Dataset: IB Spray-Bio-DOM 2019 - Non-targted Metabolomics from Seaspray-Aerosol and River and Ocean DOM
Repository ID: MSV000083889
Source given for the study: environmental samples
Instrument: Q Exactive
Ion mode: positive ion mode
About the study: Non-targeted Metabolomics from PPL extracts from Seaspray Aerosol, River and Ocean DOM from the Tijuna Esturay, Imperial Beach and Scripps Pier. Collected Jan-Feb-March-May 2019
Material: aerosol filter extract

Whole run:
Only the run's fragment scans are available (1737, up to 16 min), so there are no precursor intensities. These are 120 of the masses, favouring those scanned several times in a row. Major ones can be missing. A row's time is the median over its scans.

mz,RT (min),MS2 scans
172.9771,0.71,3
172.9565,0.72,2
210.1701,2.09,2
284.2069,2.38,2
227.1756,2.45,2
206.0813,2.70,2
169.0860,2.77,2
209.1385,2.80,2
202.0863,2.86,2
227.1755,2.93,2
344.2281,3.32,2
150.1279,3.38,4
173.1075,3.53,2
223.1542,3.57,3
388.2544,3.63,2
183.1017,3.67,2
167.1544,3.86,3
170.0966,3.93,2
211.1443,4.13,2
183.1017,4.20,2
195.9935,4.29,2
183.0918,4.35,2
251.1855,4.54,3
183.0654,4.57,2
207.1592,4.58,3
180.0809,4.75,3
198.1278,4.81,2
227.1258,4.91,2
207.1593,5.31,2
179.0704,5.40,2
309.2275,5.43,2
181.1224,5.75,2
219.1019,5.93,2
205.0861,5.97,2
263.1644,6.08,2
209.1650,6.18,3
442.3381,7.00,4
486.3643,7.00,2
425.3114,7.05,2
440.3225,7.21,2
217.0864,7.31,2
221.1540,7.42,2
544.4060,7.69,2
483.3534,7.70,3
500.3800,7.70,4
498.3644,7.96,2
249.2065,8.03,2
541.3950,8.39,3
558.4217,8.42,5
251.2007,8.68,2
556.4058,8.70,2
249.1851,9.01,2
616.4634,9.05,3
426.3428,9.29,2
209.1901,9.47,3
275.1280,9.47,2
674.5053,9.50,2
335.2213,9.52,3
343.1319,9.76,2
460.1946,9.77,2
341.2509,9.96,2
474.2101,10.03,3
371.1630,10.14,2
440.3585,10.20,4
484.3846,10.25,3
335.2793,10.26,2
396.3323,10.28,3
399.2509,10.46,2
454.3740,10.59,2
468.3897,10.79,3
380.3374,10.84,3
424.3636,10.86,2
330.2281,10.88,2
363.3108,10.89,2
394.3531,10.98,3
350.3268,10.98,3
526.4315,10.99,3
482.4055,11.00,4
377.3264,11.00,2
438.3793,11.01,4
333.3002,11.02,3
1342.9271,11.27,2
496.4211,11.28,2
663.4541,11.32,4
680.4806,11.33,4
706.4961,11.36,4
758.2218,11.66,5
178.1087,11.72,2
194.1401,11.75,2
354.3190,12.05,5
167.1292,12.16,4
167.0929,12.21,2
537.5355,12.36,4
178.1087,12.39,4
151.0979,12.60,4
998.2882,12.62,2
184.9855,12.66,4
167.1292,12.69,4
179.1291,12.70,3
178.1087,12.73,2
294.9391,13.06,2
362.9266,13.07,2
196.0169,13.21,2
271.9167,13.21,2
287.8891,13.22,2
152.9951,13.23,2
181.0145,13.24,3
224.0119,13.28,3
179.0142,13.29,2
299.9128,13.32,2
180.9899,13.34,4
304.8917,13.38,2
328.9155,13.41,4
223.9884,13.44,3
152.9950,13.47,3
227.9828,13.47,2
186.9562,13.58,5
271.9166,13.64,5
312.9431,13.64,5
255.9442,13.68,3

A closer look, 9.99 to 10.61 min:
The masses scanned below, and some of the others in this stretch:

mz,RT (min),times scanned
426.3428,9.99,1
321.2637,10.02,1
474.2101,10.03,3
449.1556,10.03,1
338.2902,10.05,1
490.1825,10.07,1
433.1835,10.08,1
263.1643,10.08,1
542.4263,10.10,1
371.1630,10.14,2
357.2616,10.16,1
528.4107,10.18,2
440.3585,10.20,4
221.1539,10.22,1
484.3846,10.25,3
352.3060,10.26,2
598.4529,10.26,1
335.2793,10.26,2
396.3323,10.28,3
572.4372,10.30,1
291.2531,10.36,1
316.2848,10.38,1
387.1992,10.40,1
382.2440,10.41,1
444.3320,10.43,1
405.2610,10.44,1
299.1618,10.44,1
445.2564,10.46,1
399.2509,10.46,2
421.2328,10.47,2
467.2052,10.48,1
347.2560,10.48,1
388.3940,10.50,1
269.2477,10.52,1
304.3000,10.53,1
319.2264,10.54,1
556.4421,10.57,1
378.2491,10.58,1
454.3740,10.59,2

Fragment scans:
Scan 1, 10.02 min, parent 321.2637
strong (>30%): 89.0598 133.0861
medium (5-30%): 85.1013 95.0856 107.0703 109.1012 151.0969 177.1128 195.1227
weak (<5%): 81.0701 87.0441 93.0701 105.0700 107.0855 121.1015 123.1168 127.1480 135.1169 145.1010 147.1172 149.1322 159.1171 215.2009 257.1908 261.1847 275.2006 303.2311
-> [M+H]+ of C17H36O5; a weak lead is 2-[2-[2-(2-nonoxyethoxy)ethoxy]ethoxy]ethanol, CCCCCCCCCOCCOCCOCCOCCO or something close to it. Estimated probability 0.50. Likely class: Organooxygen compounds.
Structure candidates for C17H36O5 [M+H]+, most likely first: 2-[2-[2-(2-nonoxyethoxy)ethoxy]ethoxy]ethanol, CCCCCCCCCOCCOCCOCCOCCO: 0.20; none of these: 0.80
Peak assignments: m/z 81.0701 C6H9+; m/z 85.1013 C6H13+; m/z 95.0856 C7H11+; m/z 107.0703 C4H11O3+; m/z 109.1012 C8H13+; m/z 121.1015 C9H13+; m/z 151.0969 C6H15O4+; m/z 195.1227 C8H19O5+

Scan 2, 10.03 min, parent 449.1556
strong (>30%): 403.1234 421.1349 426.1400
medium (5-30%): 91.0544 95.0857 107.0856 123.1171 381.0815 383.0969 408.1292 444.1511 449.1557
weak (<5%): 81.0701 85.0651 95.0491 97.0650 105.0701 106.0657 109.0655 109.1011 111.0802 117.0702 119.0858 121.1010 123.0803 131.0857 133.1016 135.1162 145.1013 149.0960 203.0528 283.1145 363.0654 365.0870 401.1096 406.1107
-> Fragments with one fitting formula: 123.1171 C9H15+, 107.0856 C8H11+, 95.0857 C7H11+, 91.0544 C7H7+.

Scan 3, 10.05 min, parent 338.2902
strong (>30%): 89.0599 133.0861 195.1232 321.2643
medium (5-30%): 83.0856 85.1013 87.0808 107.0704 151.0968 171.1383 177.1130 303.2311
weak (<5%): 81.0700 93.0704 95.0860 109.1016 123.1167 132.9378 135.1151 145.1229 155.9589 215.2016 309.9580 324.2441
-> Elutes with scan 1, and the two masses fit one molecule, C17H36O5, as [M+H]+ there and [M+NH4]+ here. So this ion is probably C17H40NO5+.
Structure candidates for C17H36O5 [M+NH4]+, most likely first: 2-[2-[2-(2-nonoxyethoxy)ethoxy]ethoxy]ethanol, CCCCCCCCCOCCOCCOCCOCCO: 0.34; 2-[2-[2-[2-(7-methyloctoxy)ethoxy]ethoxy]ethoxy]ethanol, CC(C)CCCCCCOCCOCCOCCOCCO: 0.06; none of these: 0.60
Peak assignments: m/z 81.0700 C6H9+; m/z 83.0856 C6H11+; m/z 85.1013 C6H13+; m/z 87.0808 C5H11O+; m/z 93.0704 C7H9+; m/z 107.0704 C4H11O3+; m/z 145.1229 C8H17O2+; m/z 151.0968 C6H15O4+; m/z 171.1383 C10H19O2+; m/z 195.1232 C8H19O5+; m/z 321.2643 C17H37O5+ loss of NH3

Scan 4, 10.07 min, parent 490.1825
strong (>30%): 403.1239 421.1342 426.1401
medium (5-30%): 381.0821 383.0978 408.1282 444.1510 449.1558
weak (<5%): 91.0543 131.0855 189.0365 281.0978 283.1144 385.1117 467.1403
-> Reads as metal adduct ion. Estimated probability 0.61.

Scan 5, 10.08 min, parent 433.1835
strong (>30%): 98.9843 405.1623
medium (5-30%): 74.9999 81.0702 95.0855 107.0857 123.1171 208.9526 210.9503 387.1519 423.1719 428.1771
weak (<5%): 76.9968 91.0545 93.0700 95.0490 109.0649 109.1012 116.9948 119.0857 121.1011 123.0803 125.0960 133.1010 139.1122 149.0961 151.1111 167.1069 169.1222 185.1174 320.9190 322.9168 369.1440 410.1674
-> Best ion formula, uncertain: C21H30NaO8+. This ion alone may not settle the call. Estimated probability 0.74.
Peak assignments: m/z 81.0702 C6H9+; m/z 95.0855 C7H11+; m/z 107.0857 C8H11+; m/z 109.1012 C8H13+; m/z 121.1011 C9H13+; m/z 123.1171 C9H15+; m/z 169.1222 C10H17O2+

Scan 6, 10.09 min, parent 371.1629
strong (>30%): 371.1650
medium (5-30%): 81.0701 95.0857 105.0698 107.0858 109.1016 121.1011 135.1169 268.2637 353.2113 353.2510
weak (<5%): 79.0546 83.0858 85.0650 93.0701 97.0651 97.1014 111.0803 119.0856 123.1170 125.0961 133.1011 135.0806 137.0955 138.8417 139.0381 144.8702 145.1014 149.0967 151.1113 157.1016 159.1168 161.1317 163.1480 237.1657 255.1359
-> Fragments with one fitting formula: 163.1480 C12H19+, 159.1168 C12H15+, 157.1016 C12H13+, 149.0967 C10H13O+, 145.1014 C11H13+, 135.1169 C10H15+, 135.0806 C9H11O+, 133.1011 C10H13+, 125.0961 C8H13O+, 123.1170 C9H15+, 121.1011 C9H13+, 119.0856 C9H11+, 111.0803 C7H11O+, 109.1016 C8H13+, 107.0858 C8H11+, 105.0698 C8H9+, 97.1014 C7H13+, 97.0651 C6H9O+, 95.0857 C7H11+, 93.0701 C7H9+, 85.0650 C5H9O+, 83.0858 C6H11+, 81.0701 C6H9+, 79.0546 C6H7+.

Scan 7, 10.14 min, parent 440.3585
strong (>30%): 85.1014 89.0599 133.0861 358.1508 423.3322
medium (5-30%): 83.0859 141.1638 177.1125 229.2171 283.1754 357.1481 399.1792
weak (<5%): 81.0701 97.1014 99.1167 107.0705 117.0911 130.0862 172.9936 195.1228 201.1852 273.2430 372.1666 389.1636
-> C22H50NO7+; most likely C22H46O7 as [M+NH4]+. No structure assigned. Estimated probability 0.96. Likely class: Organooxygen compounds.
Structure candidates for C22H46O7 [M+NH4]+, most likely first: CCCCCCCCCCOCCOCCOCCOCCOCCOCCO: 0.45; CC(C)CCCCCCCOCCOCCOCCOCCOCCOCCO: 0.06; none of these: 0.49
Peak assignments: m/z 83.0859 C6H11+; m/z 85.1014 C6H13+; m/z 89.0599 C4H9O2+; m/z 99.1167 C7H15+; m/z 133.0861 C6H13O3+; m/z 141.1638 C10H21+; m/z 177.1125 C8H17O4+; m/z 229.2171 C14H29O2+; m/z 283.1754 C12H27O7+; m/z 423.3322 C22H47O7+ loss of NH3

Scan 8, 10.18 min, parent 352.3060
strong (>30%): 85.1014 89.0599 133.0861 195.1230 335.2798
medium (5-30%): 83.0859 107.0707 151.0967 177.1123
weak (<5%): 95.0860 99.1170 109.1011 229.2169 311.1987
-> C18H42NO5+; most likely C18H38O5 as [M+NH4]+. No structure assigned. Estimated probability 0.99. Likely class: Organooxygen compounds.
Structure candidates for C18H38O5 [M+NH4]+, most likely first: 2-[2-[2-(2-decoxyethoxy)ethoxy]ethoxy]ethanol, CCCCCCCCCCOCCOCCOCCOCCO: 0.37; 2-[2-[2-[2-(8-methylnonoxy)ethoxy]ethoxy]ethoxy]ethanol, CC(C)CCCCCCCOCCOCCOCCOCCO: 0.05; none of these: 0.58
Peak assignments: m/z 83.0859 C6H11+; m/z 85.1014 C6H13+; m/z 107.0707 C4H11O3+; m/z 151.0967 C6H15O4+; m/z 195.1230 C8H19O5+; m/z 335.2798 C18H39O5+ loss of NH3

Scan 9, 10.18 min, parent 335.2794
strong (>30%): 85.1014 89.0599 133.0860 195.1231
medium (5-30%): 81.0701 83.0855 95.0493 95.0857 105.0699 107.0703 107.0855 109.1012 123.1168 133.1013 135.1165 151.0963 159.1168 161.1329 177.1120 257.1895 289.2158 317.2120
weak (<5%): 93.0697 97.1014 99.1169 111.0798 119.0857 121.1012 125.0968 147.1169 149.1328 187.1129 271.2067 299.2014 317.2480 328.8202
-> Appears at about the same time as scan 8, and the two masses fit one molecule, C18H38O5, as [M+NH4]+ there and [M+H]+ here. So this ion is probably C18H39O5+.
Peak assignments: m/z 81.0701 C6H9+; m/z 83.0855 C6H11+; m/z 85.1014 C6H13+; m/z 93.0697 C7H9+; m/z 95.0493 C6H7O+; m/z 95.0857 C7H11+; m/z 105.0699 C8H9+; m/z 107.0703 C4H11O3+; m/z 107.0855 C8H11+; m/z 109.1012 C8H13+; m/z 119.0857 C9H11+; m/z 121.1012 C9H13+; m/z 123.1168 C9H15+; m/z 133.1013 C10H13+; m/z 135.1165 C10H15+; m/z 149.1328 C11H17+; m/z 151.0963 C6H15O4+; m/z 159.1168 C12H15+; m/z 161.1329 C12H17+; m/z 195.1231 C8H19O5+

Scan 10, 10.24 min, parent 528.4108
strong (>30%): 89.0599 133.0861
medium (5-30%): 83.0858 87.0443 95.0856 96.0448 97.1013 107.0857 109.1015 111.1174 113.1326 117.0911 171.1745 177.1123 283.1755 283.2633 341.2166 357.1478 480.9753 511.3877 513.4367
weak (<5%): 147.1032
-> C26H58NO9+; most likely C26H54O9 as [M+NH4]+. No structure assigned. Estimated probability 0.93.
Structure candidates for C26H54O9 [M+NH4]+, most likely first: CCCCCCCCCCC(O)COCCOCCOCCOCCOCCOCCOCCO: 0.15; OCCCCCCCCCCCCOCCOCCOCCOCCOCCOCCOCCO (in silico): 0.05; CCCCCCCCCCCC(O)OCCOCCOCCOCCOCCOCCOCCO (in silico): 0.03; none of these: 0.77
Peak assignments: m/z 83.0858 C6H11+; m/z 87.0443 C4H7O2+; m/z 89.0599 C4H9O2+; m/z 95.0856 C7H11+; m/z 97.1013 C7H13+; m/z 107.0857 C8H11+; m/z 109.1015 C8H13+; m/z 111.1174 C8H15+; m/z 113.1326 C8H17+; m/z 117.0911 C6H13O2+; m/z 133.0861 C6H13O3+; m/z 171.1745 C11H23O+; m/z 177.1123 C8H17O4+; m/z 283.1755 C12H27O7+; m/z 283.2633 C18H35O2+; m/z 341.2166 C15H33O8+

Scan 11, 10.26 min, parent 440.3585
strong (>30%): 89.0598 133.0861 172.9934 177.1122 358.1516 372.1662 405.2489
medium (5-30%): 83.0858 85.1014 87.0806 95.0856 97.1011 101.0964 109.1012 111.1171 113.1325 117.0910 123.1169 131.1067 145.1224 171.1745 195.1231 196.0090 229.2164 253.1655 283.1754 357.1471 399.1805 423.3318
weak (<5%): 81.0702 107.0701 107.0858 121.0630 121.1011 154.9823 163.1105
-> C22H50NO7+; most likely C22H46O7 as [M+NH4]+. No structure assigned. Estimated probability 0.99. Likely class: Organooxygen compounds.
Structure candidates for C22H46O7 [M+NH4]+, most likely first: CCCCCCCCOCC(C)OCC(C)OCCOCCOCCOCCO (in silico): 0.07; CCCCCCCCCCOCCOCCOCCOCCOCCOCCO: 0.06; none of these: 0.87
Peak assignments: m/z 81.0702 C6H9+; m/z 83.0858 C6H11+; m/z 85.1014 C6H13+; m/z 87.0806 C5H11O+; m/z 89.0598 C4H9O2+; m/z 95.0856 C7H11+; m/z 97.1011 C7H13+; m/z 101.0964 C6H13O+; m/z 107.0701 C4H11O3+; m/z 107.0858 C8H11+; m/z 109.1012 C8H13+; m/z 111.1171 C8H15+; m/z 113.1325 C8H17+; m/z 117.0910 C6H13O2+; m/z 121.1011 C9H13+; m/z 123.1169 C9H15+; m/z 131.1067 C7H15O2+; m/z 133.0861 C6H13O3+; m/z 145.1224 C8H17O2+; m/z 171.1745 C11H23O+; m/z 177.1122 C8H17O4+; m/z 195.1231 C8H19O5+; m/z 229.2164 C14H29O2+; m/z 253.1655 C11H25O6+; m/z 283.1754 C12H27O7+; m/z 423.3318 C22H47O7+ loss of NH3

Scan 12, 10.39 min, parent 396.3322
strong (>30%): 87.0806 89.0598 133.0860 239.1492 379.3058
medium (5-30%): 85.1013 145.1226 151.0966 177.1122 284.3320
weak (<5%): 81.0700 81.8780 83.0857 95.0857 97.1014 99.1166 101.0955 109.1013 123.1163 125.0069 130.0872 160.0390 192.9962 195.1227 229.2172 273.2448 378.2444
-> C20H46NO6+; most likely C20H42O6 as [M+NH4]+. No structure assigned. Estimated probability 0.94. Likely class: Organooxygen compounds.
Structure candidates for C20H42O6 [M+NH4]+, most likely first: 2-[2-[2-[2-(2-decoxyethoxy)ethoxy]ethoxy]ethoxy]ethanol, CCCCCCCCCCOCCOCCOCCOCCOCCO: 0.52; CCCCC(C)CCCCOCCOCCOCCOCCOCCO: 0.06; CCCCCCC(C)CCOCCOCCOCCOCCOCCO: 0.05; CC(C)CCCCCCCOCCOCCOCCOCCOCCO: 0.04; CCCCCC(C)CCCOCCOCCOCCOCCOCCO: 0.04; none of these: 0.29
Peak assignments: m/z 83.0857 C6H11+; m/z 85.1013 C6H13+; m/z 87.0806 C5H11O+; m/z 89.0598 C4H9O2+; m/z 95.0857 C7H11+; m/z 133.0860 C6H13O3+; m/z 145.1226 C8H17O2+; m/z 151.0966 C6H15O4+; m/z 177.1122 C8H17O4+; m/z 239.1492 C10H23O6+; m/z 284.3320 C19H42N+; m/z 379.3058 C20H43O6+ loss of NH3

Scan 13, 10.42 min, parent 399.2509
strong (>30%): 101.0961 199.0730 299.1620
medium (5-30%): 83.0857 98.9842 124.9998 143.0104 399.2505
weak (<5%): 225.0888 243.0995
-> Putatively Tri(butoxyethyl)phosphate (C18H39O7P, [M+H]+): C(CC)COCCOP(=O)(OCCOCCCC)OCCOCCCC. Compound class: Organic phosphoric acids and derivatives.
Peak assignments: m/z 83.0857 C6H11+; m/z 98.9842 H4O4P+; m/z 101.0961 C6H13O+ from *CCOCCCC; m/z 124.9998 C2H6O4P+; m/z 143.0104 C2H8O5P+; m/z 199.0730 C6H16O5P+; m/z 225.0888 C8H18O5P+; m/z 243.0995 C8H20O6P+; m/z 299.1620 C12H28O6P+ from *OP(=O)(OCCOCCCC)OCCOCCCC; m/z 399.2505 precursor

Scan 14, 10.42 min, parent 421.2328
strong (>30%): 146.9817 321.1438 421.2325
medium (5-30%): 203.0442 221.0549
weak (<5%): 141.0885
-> Comes out with scan 13, and the two masses fit one molecule, C18H39O7P, as [M+H]+ there and [M+Na]+ here. The ion is then C18H39NaO7P+.
Structure candidates for C18H39O7P [M+Na]+, most likely first: Tri(butoxyethyl)phosphate, CCCCOCCOP(=O)(OCCOCCCC)OCCOCCCC: 0.17; none of these: 0.83
Peak assignments: m/z 141.0885 C6H14NaO2+; m/z 146.9817 C2H5NaO4P+; m/z 203.0442 C6H13NaO4P+; m/z 221.0549 C6H15NaO5P+; m/z 321.1438 C12H27NaO6P+; m/z 421.2325 precursor

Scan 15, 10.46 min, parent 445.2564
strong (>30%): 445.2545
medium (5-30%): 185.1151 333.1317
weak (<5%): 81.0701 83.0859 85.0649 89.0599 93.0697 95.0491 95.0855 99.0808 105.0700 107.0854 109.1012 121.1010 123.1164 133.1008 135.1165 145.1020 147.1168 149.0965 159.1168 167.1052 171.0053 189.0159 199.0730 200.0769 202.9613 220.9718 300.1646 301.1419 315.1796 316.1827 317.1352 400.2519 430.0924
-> Best ion formula, uncertain: C24H38NaO6+. Estimated probability 0.83.
Peak assignments: m/z 81.0701 C6H9+; m/z 83.0859 C6H11+; m/z 85.0649 C5H9O+; m/z 93.0697 C7H9+; m/z 95.0491 C6H7O+; m/z 95.0855 C7H11+; m/z 99.0808 C6H11O+; m/z 105.0700 C8H9+; m/z 107.0854 C8H11+; m/z 109.1012 C8H13+; m/z 121.1010 C9H13+; m/z 123.1164 C9H15+; m/z 133.1008 C10H13+; m/z 135.1165 C10H15+; m/z 145.1020 C11H13+; m/z 147.1168 C11H15+; m/z 149.0965 C10H13O+; m/z 159.1168 C12H15+; m/z 167.1052 C8H16NaO2+; m/z 185.1151 C8H18NaO3+; m/z 189.0159 C8H6NaO4+; m/z 199.0730 C11H12NaO2+; m/z 301.1419 C16H22NaO4+; m/z 333.1317 C16H22NaO6+; m/z 445.2545 precursor

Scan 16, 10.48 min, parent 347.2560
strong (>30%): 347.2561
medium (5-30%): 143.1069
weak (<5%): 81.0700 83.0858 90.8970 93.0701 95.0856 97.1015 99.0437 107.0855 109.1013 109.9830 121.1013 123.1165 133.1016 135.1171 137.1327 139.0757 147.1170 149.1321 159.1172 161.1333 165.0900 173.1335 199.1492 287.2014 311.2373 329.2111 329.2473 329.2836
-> C20H36NaO3+; most likely C20H36O3 as [M+Na]+. No structure assigned. This ion alone may not settle the call. Estimated probability 0.75.
Peak assignments: m/z 81.0700 C6H9+; m/z 83.0858 C6H11+; m/z 93.0701 C7H9+; m/z 95.0856 C7H11+; m/z 97.1015 C7H13+; m/z 99.0437 C5H7O2+; m/z 107.0855 C8H11+; m/z 109.1013 C8H13+; m/z 121.1013 C9H13+; m/z 123.1165 C9H15+; m/z 133.1016 C10H13+; m/z 135.1171 C10H15+; m/z 137.1327 C10H17+; m/z 139.0757 C8H11O2+; m/z 143.1069 C8H15O2+; m/z 147.1170 C11H15+; m/z 149.1321 C11H17+; m/z 159.1172 C12H15+; m/z 161.1333 C12H17+; m/z 173.1335 C13H17+; m/z 347.2561 precursor

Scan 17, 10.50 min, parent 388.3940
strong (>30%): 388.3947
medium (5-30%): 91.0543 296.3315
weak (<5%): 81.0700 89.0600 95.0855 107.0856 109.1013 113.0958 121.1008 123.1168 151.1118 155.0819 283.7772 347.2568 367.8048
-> N-Benzyldimethylstearyl ammonium, CCCCCCCCCCCCCCCCCC[N+](C)(C)Cc1ccccc1 or a close isomer (C27H50N, [M]+). Estimated probability 0.94. Likely class: Benzene and substituted derivatives.
Peak assignments: m/z 91.0543 C7H7+; m/z 95.0855 C7H11+; m/z 107.0856 C8H11+; m/z 109.1013 C8H13+; m/z 123.1168 C9H15+; m/z 296.3315 C20H42N+ loss of C7H8; m/z 388.3947 precursor

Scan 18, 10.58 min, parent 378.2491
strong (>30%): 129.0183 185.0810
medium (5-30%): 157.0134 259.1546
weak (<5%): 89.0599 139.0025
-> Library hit: Tributyl citrate; C18H32O7; [M+NH4]+; CCCCOC(=O)CC(O)(CC(=O)OCCCC)C(=O)OCCCC. Compound class: Carboxylic acids and derivatives.
Peak assignments: m/z 129.0183 C5H5O4+; m/z 157.0134 C6H5O5+; m/z 185.0810 C9H13O4+; m/z 259.1546 C13H23O5+

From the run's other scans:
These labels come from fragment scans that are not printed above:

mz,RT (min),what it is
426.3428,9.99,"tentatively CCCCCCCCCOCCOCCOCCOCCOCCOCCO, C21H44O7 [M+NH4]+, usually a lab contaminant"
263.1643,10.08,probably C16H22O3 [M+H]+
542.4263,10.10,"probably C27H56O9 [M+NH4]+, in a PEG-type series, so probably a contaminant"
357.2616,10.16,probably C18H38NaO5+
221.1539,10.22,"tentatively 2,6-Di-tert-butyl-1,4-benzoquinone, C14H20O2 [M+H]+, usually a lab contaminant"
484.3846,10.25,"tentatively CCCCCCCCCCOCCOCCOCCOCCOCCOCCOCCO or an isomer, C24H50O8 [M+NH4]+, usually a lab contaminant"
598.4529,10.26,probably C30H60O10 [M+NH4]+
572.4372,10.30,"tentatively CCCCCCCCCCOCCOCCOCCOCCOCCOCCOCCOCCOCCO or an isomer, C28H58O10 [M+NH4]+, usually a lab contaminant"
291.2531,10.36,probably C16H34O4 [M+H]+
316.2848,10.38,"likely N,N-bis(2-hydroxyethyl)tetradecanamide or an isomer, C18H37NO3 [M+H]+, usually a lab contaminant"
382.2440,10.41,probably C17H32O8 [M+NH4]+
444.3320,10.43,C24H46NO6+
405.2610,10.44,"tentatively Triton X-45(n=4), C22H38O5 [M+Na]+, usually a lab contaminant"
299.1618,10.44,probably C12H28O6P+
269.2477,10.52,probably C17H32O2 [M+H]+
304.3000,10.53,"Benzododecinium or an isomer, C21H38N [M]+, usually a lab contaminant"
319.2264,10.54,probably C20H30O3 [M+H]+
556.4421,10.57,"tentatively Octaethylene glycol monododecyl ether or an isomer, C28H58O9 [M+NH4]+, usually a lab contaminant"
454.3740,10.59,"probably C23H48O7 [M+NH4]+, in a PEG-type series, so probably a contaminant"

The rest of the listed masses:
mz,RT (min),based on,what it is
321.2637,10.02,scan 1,"tentatively 2-[2-[2-(2-nonoxyethoxy)ethoxy]ethoxy]ethanol or an isomer, C17H36O5 [M+H]+, usually a lab contaminant"
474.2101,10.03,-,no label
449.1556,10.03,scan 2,no label
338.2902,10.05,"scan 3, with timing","probably [M+NH4]+ of the molecule that gives 321.2637 (C17H36O5), usually a lab contaminant"
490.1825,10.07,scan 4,probably a metal adduct ion
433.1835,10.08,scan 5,tentatively C21H30NaO8+
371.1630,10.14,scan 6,no label
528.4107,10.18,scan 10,"probably C26H54O9 [M+NH4]+, in a PEG-type series, so probably a contaminant"
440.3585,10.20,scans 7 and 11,"probably C22H46O7 [M+NH4]+, in a PEG-type series, so probably a contaminant"
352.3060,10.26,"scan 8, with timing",probably [M+NH4]+ of the molecule that gives 335.2793 (C18H38O5)
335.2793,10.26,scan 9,probably C18H38O5 [M+H]+
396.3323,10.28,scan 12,"probably C20H42O6 [M+NH4]+, in a PEG-type series, so probably a contaminant"
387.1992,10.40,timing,probably [M+Na]+ of the molecule that gives 382.2440 (C17H32O8)
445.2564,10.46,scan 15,tentatively C24H38NaO6+
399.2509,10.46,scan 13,"putatively Tri(butoxyethyl)phosphate, C18H39O7P [M+H]+, usually a lab contaminant"
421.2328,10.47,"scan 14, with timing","probably [M+Na]+ of the molecule that gives 399.2509 (putatively Tri(butoxyethyl)phosphate), usually a lab contaminant"
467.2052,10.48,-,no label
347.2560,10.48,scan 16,probably C20H36O3 [M+Na]+
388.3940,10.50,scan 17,"N-Benzyldimethylstearyl ammonium or an isomer, C27H50N [M]+, usually a lab contaminant"
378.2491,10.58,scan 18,"putatively Tributyl citrate, C18H32O7 [M+NH4]+, usually a lab contaminant"

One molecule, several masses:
- At 10.02 min, 2 masses probably come from one molecule, tentatively 2-[2-[2-(2-nonoxyethoxy)ethoxy]ethoxy]ethanol or an isomer (C17H36O5), usually a lab contaminant: 321.2637 [M+H]+ and 338.2902 [M+NH4]+.
- At 10.26 min, 2 masses probably come from one molecule, C18H38O5: 335.2793 [M+H]+ and 352.3060 [M+NH4]+.
- At 10.41 min, 2 masses probably come from one molecule, C17H32O8: 382.2440 [M+NH4]+ and 387.1992 [M+Na]+.
- At 10.46 min, 2 masses probably come from one molecule, putatively Tri(butoxyethyl)phosphate (C18H39O7P), usually a lab contaminant: 399.2509 [M+H]+ and 421.2328 [M+Na]+.